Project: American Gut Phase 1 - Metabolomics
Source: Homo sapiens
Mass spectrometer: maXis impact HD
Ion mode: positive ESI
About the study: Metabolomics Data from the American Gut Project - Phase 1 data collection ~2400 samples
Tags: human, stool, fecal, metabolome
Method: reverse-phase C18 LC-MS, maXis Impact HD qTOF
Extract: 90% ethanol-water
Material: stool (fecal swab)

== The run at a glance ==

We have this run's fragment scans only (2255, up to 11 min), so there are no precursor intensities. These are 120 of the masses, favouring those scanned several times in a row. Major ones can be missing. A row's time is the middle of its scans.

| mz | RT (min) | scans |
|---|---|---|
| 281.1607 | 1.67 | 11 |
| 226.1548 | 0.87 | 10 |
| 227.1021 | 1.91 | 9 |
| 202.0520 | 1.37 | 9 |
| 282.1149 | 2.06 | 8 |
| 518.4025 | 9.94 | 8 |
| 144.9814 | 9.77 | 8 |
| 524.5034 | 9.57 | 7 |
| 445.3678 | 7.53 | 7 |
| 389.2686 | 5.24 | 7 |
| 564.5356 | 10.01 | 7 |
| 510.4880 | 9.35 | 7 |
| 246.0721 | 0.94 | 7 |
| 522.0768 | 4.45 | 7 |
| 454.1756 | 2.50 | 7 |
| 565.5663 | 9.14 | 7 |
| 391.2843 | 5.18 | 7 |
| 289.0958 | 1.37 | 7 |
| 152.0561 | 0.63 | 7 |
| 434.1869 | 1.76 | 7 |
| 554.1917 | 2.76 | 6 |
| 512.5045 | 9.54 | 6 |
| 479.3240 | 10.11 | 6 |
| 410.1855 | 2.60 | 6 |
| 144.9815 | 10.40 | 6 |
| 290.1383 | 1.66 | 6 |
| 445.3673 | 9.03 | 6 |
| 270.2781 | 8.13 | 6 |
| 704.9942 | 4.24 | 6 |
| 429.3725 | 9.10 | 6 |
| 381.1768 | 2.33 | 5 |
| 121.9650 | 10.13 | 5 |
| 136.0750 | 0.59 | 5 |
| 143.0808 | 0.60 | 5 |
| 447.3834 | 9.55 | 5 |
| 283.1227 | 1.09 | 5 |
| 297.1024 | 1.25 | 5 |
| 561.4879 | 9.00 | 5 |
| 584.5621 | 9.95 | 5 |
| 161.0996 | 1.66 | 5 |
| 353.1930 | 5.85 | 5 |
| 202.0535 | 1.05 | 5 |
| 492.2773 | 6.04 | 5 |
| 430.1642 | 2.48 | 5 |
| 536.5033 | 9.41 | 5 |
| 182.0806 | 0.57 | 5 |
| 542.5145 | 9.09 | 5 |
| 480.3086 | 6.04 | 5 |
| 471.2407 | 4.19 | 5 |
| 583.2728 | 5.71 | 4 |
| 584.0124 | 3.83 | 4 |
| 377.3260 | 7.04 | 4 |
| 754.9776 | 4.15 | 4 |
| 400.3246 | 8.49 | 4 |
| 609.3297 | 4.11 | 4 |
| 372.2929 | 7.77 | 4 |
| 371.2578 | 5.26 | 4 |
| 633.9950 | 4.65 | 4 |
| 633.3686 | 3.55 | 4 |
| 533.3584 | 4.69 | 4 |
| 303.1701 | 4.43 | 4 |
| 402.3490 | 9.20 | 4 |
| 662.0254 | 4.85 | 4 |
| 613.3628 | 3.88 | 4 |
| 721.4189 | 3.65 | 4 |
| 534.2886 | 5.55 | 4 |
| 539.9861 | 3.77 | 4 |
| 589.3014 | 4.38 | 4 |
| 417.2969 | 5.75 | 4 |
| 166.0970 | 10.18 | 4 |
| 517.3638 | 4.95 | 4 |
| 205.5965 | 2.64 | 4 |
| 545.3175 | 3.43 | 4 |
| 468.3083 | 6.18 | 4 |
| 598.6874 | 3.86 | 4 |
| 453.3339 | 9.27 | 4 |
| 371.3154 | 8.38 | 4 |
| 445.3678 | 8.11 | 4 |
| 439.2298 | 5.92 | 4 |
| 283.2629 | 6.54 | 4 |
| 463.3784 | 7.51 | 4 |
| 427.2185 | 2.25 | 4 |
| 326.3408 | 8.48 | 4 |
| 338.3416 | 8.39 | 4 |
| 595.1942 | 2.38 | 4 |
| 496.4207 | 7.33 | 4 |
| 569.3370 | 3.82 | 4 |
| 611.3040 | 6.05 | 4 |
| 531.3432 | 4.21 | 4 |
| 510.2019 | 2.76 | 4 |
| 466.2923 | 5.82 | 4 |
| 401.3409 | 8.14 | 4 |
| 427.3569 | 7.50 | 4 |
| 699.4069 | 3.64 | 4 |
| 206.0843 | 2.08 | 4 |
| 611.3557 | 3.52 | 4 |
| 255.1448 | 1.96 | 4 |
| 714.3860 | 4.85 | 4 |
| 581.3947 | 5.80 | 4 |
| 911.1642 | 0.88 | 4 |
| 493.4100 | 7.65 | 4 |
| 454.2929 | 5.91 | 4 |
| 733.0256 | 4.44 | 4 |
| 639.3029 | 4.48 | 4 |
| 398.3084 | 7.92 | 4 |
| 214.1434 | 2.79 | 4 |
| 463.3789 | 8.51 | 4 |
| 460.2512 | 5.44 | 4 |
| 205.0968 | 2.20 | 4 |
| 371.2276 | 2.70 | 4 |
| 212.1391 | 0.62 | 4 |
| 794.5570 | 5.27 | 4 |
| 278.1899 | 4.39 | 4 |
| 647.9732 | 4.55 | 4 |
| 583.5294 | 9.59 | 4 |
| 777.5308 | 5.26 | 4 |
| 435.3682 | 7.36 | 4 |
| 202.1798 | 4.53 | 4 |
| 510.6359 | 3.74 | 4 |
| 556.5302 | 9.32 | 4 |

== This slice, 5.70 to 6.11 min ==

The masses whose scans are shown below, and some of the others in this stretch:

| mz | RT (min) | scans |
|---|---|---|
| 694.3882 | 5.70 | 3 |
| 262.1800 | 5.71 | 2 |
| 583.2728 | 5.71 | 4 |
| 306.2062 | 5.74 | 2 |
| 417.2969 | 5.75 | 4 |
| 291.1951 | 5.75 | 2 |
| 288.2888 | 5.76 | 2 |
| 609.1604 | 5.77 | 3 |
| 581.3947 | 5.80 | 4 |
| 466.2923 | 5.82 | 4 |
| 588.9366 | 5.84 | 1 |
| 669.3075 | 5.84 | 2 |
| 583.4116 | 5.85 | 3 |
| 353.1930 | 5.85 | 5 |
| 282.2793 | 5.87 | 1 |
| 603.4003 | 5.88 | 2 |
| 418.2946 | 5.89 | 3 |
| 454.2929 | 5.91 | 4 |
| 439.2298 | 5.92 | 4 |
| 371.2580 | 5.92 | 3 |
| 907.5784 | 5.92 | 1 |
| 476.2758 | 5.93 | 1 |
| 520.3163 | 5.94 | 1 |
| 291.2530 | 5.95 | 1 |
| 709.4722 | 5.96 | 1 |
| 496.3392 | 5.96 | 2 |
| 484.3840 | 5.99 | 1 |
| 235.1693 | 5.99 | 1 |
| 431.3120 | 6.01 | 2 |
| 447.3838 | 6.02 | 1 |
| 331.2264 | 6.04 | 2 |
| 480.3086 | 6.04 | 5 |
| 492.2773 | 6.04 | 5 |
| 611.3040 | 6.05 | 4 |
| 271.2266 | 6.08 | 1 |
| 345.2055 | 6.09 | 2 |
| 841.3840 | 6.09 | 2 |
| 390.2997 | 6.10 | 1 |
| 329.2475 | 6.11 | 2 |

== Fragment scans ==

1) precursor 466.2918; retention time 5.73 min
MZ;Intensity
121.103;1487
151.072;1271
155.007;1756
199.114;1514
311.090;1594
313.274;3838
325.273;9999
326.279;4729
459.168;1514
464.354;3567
Lipid: LPE 17:1 (C22H44NO7P, [M+H]+). The chain is known only by its carbons and double bonds.
Assigned peaks: 325.273 C20H37O3+; 313.274 C19H37O3+

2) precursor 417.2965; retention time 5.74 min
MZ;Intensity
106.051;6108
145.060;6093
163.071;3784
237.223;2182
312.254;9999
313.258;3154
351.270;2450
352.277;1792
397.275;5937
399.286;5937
Likely formula C21H40N2O6 ([M+H]+, ion C21H41N2O6+). Class: Carboxylic acids and derivatives.
Assigned peaks: 399.286 C21H39N2O5+ (loss of H2O); 312.254 C18H34NO3+; 163.071 C5H11N2O4+; 145.060 C5H9N2O3+
Structure candidates for C21H40N2O6 [M+H]+, most likely first: CCCCCCCCCCCCCC(O)CC(=O)NCC(=O)NC(CO)C(=O)O (in silico), p=0.20; CC(C)CCCCCCCCCCC(O)CC(=O)NCC(=O)NC(CO)C(=O)O (in silico), p=0.04; none of these, p=0.76

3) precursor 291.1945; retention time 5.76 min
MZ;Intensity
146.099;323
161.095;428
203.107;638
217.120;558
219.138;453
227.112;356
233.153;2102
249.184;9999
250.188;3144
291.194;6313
The ion is C18H27O3+.
Assigned peaks: 291.194 C18H27O3+ (precursor); 249.184 C16H25O2+ (loss of C2H2O); 233.153 C15H21O2+ (loss of C3H6O); 219.138 C14H19O2+ (loss of C4H8O); 217.120 C14H17O2+ (loss of C4H10O); 203.107 C13H15O2+ (loss of C5H12O); 161.095 C11H13O+

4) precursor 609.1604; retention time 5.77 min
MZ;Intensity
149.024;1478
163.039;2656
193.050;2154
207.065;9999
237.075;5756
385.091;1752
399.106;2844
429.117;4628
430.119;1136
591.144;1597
Likely formula C31H28O13 ([M+H]+, ion C31H29O13+).
Assigned peaks: 591.144 C31H27O12+ (loss of H2O); 429.117 C22H21O9+; 399.106 C21H19O8+; 385.091 C20H17O8+; 237.075 C12H13O5+; 207.065 C11H11O4+; 193.050 C10H9O4+; 163.039 C9H7O3+; 149.024 C8H5O3+

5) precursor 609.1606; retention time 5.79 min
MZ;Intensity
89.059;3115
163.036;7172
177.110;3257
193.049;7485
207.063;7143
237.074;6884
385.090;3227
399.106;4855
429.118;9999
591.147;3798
Tentative composition C31H29O13+.
Assigned peaks: 591.147 C31H27O12+ (loss of H2O); 429.118 C22H21O9+; 399.106 C21H19O8+; 385.090 C20H17O8+; 237.074 C12H13O5+; 207.063 C11H11O4+; 193.049 C10H9O4+; 89.059 C4H9O2+
Structure candidates for C31H28O13 [M+H]+, most likely first: COC(=O)c1ccccc1C(=O)OCC(COC(=O)c1ccc(OC)cc1C(=O)OC)OC(=O)c1ccccc1C(=O)OC, p=0.31; none of these, p=0.69

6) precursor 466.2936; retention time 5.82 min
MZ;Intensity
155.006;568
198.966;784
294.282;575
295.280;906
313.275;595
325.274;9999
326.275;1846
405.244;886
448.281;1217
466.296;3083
Lipid: LPE 17:1 (C22H44NO7P, [M+H]+).
Assigned peaks: 466.296 C22H45NO7P+ (precursor); 448.281 C22H43NO6P+ (loss of H2O); 325.274 C20H37O3+; 313.275 C19H37O3+

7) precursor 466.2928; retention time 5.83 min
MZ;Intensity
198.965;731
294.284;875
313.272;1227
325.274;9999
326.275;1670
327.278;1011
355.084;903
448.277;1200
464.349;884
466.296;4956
LPE 17:1, C22H44NO7P, [M+H]+; lysophosphatidylethanolamine by its class-specific fragments. The chain is known only by its carbons and double bonds.
Assigned peaks: 466.296 C22H45NO7P+ (precursor); 325.274 C20H37O3+; 313.272 C19H37O3+

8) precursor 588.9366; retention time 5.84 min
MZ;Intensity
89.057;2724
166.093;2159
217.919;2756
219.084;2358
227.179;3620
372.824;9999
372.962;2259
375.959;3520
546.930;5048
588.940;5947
Unassigned.

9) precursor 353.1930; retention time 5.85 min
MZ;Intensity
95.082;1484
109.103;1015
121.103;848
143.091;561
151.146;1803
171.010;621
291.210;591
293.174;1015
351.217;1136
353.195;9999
Unknown.

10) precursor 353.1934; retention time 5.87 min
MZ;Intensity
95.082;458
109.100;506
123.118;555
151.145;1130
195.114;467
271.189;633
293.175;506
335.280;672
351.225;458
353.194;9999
Tentative composition C17H30NaO6+.

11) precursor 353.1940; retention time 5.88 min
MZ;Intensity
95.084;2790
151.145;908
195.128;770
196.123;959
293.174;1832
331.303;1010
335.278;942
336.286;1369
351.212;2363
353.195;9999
The ion is C17H30NaO6+. This scan alone may not settle the call.

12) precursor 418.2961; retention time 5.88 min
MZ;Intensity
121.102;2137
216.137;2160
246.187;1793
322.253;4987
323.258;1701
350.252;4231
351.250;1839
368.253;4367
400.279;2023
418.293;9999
Tentative composition C25H40NO4+.

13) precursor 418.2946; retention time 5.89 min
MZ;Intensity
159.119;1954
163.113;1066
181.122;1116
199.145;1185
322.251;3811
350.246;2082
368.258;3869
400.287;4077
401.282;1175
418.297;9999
The ion is C25H40NO4+.
Assigned peaks: 418.297 C25H40NO4+ (precursor); 368.258 C24H34NO2+; 350.246 C24H32NO+; 322.251 C23H32N+; 181.122 C11H17O2+

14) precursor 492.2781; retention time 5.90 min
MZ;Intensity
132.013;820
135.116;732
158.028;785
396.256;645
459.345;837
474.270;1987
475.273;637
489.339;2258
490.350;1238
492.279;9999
Tentative composition C27H42NO5S+. This scan alone may not settle the call.

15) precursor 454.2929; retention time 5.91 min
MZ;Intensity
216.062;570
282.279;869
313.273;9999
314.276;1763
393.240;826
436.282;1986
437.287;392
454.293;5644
lysophosphatidylethanolamine; LPE 16:0; C21H44NO7P; [M+H]+. Branching and the place of the chain on the backbone are not determined.
Assigned peaks: 454.293 C21H45NO7P+ (precursor); 436.282 C21H43NO6P+ (loss of H2O); 393.240 C19H38O6P+ (loss of C2H7NO); 313.273 C19H37O3+; 282.279 C18H36NO+; 216.062 C5H15NO6P+

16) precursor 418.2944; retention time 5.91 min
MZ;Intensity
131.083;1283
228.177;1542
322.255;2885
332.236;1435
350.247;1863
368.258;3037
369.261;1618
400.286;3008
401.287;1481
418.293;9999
The ion is C25H40NO4+. This scan alone may not settle the call.

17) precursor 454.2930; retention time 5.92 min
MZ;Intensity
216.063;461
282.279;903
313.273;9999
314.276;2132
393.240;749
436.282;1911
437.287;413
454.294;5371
Fragments are those of a lysophosphatidylethanolamine. Mass fits LPE 16:0, C21H44NO7P, as [M+H]+. Branching and the place of the chain on the backbone are not determined.
Assigned peaks: 454.294 C21H45NO7P+ (precursor); 436.282 C21H43NO6P+ (loss of H2O); 393.240 C19H38O6P+ (loss of C2H7NO); 313.273 C19H37O3+; 282.279 C18H36NO+; 216.063 C5H15NO6P+

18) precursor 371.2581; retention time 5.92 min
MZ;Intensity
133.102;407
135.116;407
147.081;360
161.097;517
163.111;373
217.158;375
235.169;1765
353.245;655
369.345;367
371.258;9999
Likely 3-oxochola-4,6-dien-24-oate, CC(CCC(=O)O)C1CCC2C3C=CC4=CC(=O)CCC4(C)C3CCC12C (C24H34O3, [M+H]+). Class: Steroids and steroid derivatives.
Assigned peaks: 371.258 C24H35O3+ (precursor); 353.245 C24H33O2+ (loss of H2O); 235.169 C15H23O2+; 217.158 C15H21O+; 163.111 C11H15O+; 135.116 C10H15+; 133.102 C10H13+
Structure candidates for C24H34O3 [M+H]+, most likely first: 3-oxochola-4,6-dien-24-oate, CC(CCC(=O)O)C1CCC2C3C=CC4=CC(=O)CCC4(C)C3CCC12C, p=0.81; C=CCC1CC2=CC(=O)CCC2(C)C2CCC3(C)C(CC(=O)O)CCC3C12, p=0.03; none of these, p=0.16

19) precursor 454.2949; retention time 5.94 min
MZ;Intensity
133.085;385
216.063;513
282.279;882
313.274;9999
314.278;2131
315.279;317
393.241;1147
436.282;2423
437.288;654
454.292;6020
Level 3: LPE 16:0 | C21H44NO7P | [M+H]+. The spectrum gives chain length, not branching or attachment site.
Assigned peaks: 454.292 C21H45NO7P+ (precursor); 436.282 C21H43NO6P+ (loss of H2O); 393.241 C19H38O6P+ (loss of C2H7NO); 313.274 C19H37O3+; 282.279 C18H36NO+; 216.063 C5H15NO6P+

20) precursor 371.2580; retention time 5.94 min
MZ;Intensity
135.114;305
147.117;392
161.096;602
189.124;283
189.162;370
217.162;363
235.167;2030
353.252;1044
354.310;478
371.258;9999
The ion is C24H35O3+.

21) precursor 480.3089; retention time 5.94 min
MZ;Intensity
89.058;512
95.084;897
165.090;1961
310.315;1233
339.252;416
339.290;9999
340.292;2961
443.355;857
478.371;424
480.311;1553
Fragments are those of a lysophosphatidylethanolamine. Mass fits LPE 18:1, C23H46NO7P, as [M+H]+. Double-bond position and branching are not determined.
Assigned peaks: 480.311 C23H47NO7P+ (precursor); 339.290 C21H39O3+; 339.252 C20H35O4+; 165.090 C10H13O2+; 95.084 C7H11+

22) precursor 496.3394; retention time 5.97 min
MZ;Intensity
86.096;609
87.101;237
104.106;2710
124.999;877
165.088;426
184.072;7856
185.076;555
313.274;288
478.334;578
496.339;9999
LPC 16:0, C24H50NO7P, [M+H]+; lysophosphatidylcholine by its class-specific fragments.
Assigned peaks: 496.339 C24H51NO7P+ (precursor); 184.072 C5H15NO4P+; 124.999 C2H6O4P+; 104.106 C5H14NO+; 86.096 C5H12N+

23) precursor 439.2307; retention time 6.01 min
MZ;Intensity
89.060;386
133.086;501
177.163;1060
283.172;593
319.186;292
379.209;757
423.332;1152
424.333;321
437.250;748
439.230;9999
Tentative composition C21H36NaO8+. This scan alone may not settle the call.
Assigned peaks: 439.230 C21H36NaO8+ (precursor); 319.186 C17H28NaO4+; 177.163 C13H21+; 133.086 C6H13O3+; 89.060 C4H9O2+

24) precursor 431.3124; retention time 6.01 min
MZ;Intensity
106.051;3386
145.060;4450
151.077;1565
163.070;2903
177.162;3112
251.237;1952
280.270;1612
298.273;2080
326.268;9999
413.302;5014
Tentative composition C22H43N2O6+.
Assigned peaks: 413.302 C22H41N2O5+ (loss of H2O); 326.268 C19H36NO3+; 298.273 C18H36NO2+; 251.237 C17H31O+; 177.162 C13H21+; 163.070 C5H11N2O4+; 145.060 C5H9N2O3+

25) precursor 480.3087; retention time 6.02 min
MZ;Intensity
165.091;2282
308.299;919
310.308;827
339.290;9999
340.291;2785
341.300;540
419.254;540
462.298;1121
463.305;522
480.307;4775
lysophosphatidylethanolamine; LPE 18:1; C23H46NO7P; [M+H]+. Double-bond position and branching are not determined.
Assigned peaks: 480.307 C23H47NO7P+ (precursor); 462.298 C23H45NO6P+ (loss of H2O); 419.254 C21H40O6P+ (loss of C2H7NO); 339.290 C21H39O3+; 310.308 C20H40NO+; 165.091 C10H13O2+

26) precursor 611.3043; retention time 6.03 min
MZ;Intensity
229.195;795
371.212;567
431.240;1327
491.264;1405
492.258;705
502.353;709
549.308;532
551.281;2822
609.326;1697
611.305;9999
Tentative composition C29H48NaO12+. This scan alone may not settle the call.
Assigned peaks: 611.305 C29H48NaO12+ (precursor); 551.281 C27H44NaO10+ (loss of C2H4O2); 492.258 C23H40O11+•; 491.264 C27H39O8+; 431.240 C23H36NaO6+; 229.195 C17H25+

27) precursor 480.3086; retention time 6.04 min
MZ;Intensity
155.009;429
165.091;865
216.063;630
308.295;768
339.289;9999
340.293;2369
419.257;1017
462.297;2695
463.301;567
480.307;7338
Level 3: LPE 18:1 | C23H46NO7P | [M+H]+. Double-bond position and branching are not determined.
Assigned peaks: 480.307 C23H47NO7P+ (precursor); 462.297 C23H45NO6P+ (loss of H2O); 339.289 C21H39O3+; 308.295 C20H38NO+; 216.063 C5H15NO6P+; 165.091 C10H13O2+

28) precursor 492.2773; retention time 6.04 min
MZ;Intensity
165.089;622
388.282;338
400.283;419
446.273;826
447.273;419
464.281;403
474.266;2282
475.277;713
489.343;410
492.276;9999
Tentative composition C27H42NO5S+.
Assigned peaks: 492.276 C27H42NO5S+ (precursor); 474.266 C27H40NO4S+ (loss of H2O); 464.281 C26H42NO4S+ (loss of CO); 446.273 C26H40NO3S+ (loss of CH2O2); 400.283 C25H38NO3+ (loss of C2H4O2S); 388.282 C24H38NO3+

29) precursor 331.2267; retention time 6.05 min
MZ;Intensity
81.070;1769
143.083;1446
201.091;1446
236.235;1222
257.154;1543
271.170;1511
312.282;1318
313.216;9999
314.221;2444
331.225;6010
The ion is C21H31O3+.
Assigned peaks: 331.225 C21H31O3+ (precursor); 313.216 C21H29O2+ (loss of H2O); 271.170 C18H23O2+ (loss of C3H8O); 257.154 C17H21O2+ (loss of C4H10O); 201.091 C13H13O2+; 81.070 C6H9+

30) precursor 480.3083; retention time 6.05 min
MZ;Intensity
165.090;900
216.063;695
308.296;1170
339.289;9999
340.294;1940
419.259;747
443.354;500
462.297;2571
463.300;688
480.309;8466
Lipid: LPE 18:1 (C23H46NO7P, [M+H]+).
Assigned peaks: 480.309 C23H47NO7P+ (precursor); 462.297 C23H45NO6P+ (loss of H2O); 339.289 C21H39O3+; 216.063 C5H15NO6P+; 165.090 C10H13O2+

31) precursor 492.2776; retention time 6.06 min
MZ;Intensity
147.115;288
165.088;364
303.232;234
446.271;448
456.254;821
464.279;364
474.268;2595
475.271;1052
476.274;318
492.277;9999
Tentative composition C27H42NO5S+.
Assigned peaks: 492.277 C27H42NO5S+ (precursor); 474.268 C27H40NO4S+ (loss of H2O); 464.279 C26H42NO4S+ (loss of CO); 456.254 C27H38NO3S+ (loss of 2 H2O); 446.271 C26H40NO3S+ (loss of CH2O2); 303.232 C20H31O2+

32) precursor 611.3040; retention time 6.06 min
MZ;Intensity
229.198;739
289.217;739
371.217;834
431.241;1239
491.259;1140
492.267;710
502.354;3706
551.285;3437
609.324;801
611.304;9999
Tentative composition C29H48NaO12+. This scan alone may not settle the call.
Assigned peaks: 611.304 C29H48NaO12+ (precursor); 491.259 C25H40NaO8+; 431.241 C23H36NaO6+; 371.217 C21H32NaO4+; 289.217 C19H29O2+

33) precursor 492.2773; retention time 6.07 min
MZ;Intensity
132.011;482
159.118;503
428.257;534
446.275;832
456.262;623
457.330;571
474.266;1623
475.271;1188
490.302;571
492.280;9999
Tentative composition C27H42NO5S+.
Assigned peaks: 492.280 C27H42NO5S+ (precursor); 475.271 C27H41NO4S+•; 474.266 C27H40NO4S+ (loss of H2O); 132.011 C4H6NO2S+

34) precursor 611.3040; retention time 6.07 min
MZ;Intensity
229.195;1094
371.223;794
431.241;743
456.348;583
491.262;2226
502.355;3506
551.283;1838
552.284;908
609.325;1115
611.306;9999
Tentative composition C29H48NaO12+. This scan alone may not settle the call.

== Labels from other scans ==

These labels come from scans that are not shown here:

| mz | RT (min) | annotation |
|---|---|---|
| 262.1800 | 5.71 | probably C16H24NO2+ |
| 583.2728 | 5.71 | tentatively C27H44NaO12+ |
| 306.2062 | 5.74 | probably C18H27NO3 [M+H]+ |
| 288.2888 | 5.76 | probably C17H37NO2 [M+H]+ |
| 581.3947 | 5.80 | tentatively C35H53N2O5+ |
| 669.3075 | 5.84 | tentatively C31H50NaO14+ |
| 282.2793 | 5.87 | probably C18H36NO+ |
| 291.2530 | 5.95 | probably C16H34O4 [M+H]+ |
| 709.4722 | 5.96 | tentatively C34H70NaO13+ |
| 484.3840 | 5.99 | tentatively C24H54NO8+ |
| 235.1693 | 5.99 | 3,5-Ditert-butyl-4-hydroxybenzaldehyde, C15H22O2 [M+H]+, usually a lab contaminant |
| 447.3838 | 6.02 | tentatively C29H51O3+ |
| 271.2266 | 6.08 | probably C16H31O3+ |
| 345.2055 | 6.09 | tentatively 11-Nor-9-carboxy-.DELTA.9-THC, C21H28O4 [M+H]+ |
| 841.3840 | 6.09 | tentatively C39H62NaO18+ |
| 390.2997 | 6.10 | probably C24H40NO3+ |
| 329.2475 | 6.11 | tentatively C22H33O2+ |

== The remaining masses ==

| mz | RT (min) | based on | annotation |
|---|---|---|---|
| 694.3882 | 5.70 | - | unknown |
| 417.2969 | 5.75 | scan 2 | probably C21H40N2O6 [M+H]+ |
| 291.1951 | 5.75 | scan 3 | C18H27O3+ |
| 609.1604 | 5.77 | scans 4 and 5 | probably C31H28O13 [M+H]+ |
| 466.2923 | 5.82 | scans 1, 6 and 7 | LPE 17:1, C22H44NO7P [M+H]+ |
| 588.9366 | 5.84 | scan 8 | unknown |
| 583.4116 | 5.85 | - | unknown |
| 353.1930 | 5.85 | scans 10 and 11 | tentatively C17H30NaO6+ |
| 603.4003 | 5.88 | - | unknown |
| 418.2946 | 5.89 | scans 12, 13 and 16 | tentatively C25H40NO4+ |
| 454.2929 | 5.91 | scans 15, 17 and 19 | LPE 16:0, C21H44NO7P [M+H]+ |
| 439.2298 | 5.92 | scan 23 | tentatively C21H36NaO8+ |
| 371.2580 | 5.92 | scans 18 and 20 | likely 3-oxochola-4,6-dien-24-oate, C24H34O3 [M+H]+ |
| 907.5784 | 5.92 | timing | probably [2M+H]+ of the molecule that gives 454.2929 (LPE 16:0) |
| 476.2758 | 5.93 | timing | probably [M+Na]+ of the molecule that gives 454.2929 (LPE 16:0) |
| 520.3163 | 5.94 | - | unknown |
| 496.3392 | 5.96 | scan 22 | LPC 16:0, C24H50NO7P [M+H]+ |
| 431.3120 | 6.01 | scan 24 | tentatively C22H43N2O6+ |
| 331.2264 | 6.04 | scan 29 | C21H31O3+ |
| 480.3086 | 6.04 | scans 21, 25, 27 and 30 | LPE 18:1, C23H46NO7P [M+H]+ |
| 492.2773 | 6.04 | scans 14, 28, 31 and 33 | tentatively C27H42NO5S+ |
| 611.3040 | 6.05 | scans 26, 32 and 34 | tentatively C29H48NaO12+ |

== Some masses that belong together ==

- At 5.91 min, 3 masses probably come from one molecule, LPE 16:0 (C21H44NO7P): 454.2929 [M+H]+, 476.2758 [M+Na]+ and 907.5784 [2M+H]+.